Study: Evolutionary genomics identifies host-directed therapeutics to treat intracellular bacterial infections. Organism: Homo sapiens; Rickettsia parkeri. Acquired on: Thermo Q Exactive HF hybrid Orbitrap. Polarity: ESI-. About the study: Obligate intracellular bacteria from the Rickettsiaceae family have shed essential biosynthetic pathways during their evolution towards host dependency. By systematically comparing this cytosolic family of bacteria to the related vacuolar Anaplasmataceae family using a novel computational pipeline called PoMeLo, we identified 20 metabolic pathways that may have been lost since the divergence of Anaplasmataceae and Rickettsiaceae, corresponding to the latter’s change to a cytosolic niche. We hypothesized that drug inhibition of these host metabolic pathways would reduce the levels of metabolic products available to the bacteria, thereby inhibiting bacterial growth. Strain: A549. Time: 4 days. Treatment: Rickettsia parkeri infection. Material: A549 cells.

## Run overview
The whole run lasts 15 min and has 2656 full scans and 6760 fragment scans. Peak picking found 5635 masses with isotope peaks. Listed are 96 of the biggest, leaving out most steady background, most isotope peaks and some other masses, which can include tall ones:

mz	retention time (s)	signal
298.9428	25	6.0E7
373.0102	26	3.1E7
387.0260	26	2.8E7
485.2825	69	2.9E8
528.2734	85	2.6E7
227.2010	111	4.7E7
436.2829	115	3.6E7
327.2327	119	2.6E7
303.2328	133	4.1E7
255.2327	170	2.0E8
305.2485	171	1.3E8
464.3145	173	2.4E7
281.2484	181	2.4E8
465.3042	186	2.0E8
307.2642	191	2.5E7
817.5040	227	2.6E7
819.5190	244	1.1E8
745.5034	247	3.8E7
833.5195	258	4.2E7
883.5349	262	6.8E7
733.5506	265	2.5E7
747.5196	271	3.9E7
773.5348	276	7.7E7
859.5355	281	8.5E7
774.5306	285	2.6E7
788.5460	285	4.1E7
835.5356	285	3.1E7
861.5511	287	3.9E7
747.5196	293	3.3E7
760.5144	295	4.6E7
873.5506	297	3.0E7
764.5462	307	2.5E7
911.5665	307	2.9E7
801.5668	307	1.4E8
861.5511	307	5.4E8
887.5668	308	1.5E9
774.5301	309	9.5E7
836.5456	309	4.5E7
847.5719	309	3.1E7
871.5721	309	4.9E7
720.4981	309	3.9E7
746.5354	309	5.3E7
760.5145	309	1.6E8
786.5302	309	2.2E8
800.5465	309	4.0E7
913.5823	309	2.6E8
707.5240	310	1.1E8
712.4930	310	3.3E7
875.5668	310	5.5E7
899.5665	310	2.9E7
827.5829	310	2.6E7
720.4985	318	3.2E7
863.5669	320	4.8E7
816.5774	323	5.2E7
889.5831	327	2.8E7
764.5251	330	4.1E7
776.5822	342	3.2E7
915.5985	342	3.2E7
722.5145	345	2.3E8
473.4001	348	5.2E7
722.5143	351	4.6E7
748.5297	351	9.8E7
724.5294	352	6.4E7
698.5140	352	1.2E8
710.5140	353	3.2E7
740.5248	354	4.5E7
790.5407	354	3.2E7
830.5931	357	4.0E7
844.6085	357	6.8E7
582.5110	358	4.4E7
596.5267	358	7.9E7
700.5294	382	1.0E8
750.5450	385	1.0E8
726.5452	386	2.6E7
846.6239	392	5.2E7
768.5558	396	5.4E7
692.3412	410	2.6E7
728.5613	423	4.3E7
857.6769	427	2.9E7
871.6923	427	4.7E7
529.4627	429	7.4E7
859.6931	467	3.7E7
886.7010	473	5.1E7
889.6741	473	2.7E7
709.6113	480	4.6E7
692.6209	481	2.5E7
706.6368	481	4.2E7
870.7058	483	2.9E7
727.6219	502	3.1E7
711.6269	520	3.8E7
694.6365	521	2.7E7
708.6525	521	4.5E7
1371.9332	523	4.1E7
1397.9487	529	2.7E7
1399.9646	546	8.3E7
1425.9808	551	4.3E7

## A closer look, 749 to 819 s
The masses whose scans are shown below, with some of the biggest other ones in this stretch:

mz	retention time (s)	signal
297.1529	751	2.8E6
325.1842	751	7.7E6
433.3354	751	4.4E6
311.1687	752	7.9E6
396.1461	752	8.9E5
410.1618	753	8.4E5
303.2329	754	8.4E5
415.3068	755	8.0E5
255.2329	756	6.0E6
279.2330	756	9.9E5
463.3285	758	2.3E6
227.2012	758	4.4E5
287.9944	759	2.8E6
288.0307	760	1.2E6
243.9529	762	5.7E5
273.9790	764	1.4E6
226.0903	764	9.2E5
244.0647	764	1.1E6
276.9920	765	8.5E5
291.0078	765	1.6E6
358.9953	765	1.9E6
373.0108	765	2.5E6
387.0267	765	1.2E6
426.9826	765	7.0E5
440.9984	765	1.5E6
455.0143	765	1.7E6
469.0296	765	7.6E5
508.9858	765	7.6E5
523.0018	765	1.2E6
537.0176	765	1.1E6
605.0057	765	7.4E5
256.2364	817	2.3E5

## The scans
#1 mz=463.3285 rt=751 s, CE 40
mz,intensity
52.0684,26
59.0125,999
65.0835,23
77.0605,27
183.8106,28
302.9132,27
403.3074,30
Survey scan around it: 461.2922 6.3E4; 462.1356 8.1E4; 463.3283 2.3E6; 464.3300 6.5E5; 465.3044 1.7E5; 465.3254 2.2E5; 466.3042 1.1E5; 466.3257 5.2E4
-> Ion formula probably C24H47O8-.

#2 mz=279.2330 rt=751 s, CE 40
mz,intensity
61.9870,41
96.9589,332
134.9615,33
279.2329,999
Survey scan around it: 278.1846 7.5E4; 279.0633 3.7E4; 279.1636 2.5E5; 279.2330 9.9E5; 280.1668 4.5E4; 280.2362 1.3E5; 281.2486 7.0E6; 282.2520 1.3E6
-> Ion formula probably C18H31O2-.

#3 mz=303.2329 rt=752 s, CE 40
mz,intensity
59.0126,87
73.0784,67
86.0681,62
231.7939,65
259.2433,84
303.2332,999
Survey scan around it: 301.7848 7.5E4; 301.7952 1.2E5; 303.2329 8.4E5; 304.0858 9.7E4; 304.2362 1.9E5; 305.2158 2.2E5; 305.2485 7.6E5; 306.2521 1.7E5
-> Likely formula C20H32O2 ([M-H]-, ion C20H31O2-).

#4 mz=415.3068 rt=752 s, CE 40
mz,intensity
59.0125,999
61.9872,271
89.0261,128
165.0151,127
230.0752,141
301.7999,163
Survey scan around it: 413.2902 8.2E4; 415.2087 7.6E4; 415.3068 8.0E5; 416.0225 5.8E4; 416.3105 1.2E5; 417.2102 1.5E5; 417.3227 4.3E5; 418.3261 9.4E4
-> Ion formula probably C23H43O6-. A better scan would help confirm this.

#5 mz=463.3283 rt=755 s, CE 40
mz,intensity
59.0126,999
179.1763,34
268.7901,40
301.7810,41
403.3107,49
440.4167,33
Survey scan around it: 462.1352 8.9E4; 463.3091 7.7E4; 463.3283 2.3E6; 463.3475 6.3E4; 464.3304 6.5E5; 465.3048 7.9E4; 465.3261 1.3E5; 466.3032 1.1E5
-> Ion formula probably C24H47O8-. A better scan would help confirm this.

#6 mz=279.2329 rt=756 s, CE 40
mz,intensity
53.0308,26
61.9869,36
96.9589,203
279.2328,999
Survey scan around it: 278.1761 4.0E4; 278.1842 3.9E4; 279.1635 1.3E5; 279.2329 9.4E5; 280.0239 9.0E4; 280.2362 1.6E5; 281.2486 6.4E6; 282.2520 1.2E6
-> Ion formula probably C18H31O2-.

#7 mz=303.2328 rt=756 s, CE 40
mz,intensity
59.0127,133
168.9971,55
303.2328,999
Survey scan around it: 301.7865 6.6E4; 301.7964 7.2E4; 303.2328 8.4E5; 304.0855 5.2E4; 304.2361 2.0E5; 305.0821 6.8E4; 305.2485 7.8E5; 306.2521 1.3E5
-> Composition C20H31O2-; not identified further. A better scan would help confirm this.

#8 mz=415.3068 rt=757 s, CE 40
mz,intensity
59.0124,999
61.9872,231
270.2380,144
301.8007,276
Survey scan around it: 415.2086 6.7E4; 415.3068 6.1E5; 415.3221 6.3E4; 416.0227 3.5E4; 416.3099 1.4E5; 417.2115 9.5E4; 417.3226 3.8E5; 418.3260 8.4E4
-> Ion formula probably C23H43O6-. A better scan would help confirm this.

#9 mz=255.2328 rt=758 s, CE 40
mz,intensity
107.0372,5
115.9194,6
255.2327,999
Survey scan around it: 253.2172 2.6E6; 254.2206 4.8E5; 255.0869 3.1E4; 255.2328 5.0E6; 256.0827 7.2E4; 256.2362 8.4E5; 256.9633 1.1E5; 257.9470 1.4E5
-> Ion formula probably C16H31O2-. A better scan would help confirm this.

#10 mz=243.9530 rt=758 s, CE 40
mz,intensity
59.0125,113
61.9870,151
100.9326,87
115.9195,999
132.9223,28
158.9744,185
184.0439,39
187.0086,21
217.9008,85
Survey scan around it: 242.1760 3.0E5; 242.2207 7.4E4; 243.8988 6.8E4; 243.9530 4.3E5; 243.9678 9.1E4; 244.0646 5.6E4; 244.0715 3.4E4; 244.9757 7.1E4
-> Likely inorganic or metal-containing ion.

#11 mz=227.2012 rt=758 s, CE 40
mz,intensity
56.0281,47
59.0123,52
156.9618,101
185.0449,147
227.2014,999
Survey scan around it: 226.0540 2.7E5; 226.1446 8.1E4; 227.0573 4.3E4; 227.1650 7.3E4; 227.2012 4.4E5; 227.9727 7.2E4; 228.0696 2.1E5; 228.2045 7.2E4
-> Ion formula probably C14H27O2-.

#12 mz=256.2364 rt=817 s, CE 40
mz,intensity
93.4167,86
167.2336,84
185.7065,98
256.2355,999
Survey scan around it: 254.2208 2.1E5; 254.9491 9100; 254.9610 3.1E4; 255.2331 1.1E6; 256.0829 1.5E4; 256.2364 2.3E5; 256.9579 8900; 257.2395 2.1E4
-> Ion formula probably C16H31O2-. The selected precursor is its M+1 isotope peak.

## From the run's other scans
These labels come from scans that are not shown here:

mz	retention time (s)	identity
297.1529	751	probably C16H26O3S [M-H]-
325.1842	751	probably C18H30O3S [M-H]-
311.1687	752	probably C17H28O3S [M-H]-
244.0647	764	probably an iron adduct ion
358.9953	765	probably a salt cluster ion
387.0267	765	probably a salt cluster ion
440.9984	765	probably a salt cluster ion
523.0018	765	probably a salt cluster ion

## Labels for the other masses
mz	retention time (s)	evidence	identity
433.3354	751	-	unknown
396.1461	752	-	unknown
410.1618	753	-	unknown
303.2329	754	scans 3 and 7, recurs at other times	probably C20H32O2 [M-H]- (perhaps background, or a peak's tail)
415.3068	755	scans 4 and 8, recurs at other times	tentatively C23H43O6- (perhaps background, or a peak's tail)
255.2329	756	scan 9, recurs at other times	tentatively C16H31O2- (perhaps background, or a peak's tail)
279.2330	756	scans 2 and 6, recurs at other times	tentatively C18H31O2- (perhaps background, or a peak's tail)
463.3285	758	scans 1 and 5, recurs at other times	tentatively C24H47O8- (perhaps background, or a peak's tail)
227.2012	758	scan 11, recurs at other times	tentatively C14H27O2- (perhaps background, or a peak's tail)
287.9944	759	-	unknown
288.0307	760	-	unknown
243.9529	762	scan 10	probably an inorganic or metal-containing ion
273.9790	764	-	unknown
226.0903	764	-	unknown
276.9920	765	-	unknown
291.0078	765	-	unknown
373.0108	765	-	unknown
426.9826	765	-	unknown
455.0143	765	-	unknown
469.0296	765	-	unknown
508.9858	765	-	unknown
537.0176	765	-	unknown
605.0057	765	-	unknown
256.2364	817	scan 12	perhaps an isotope peak of C16H31O2-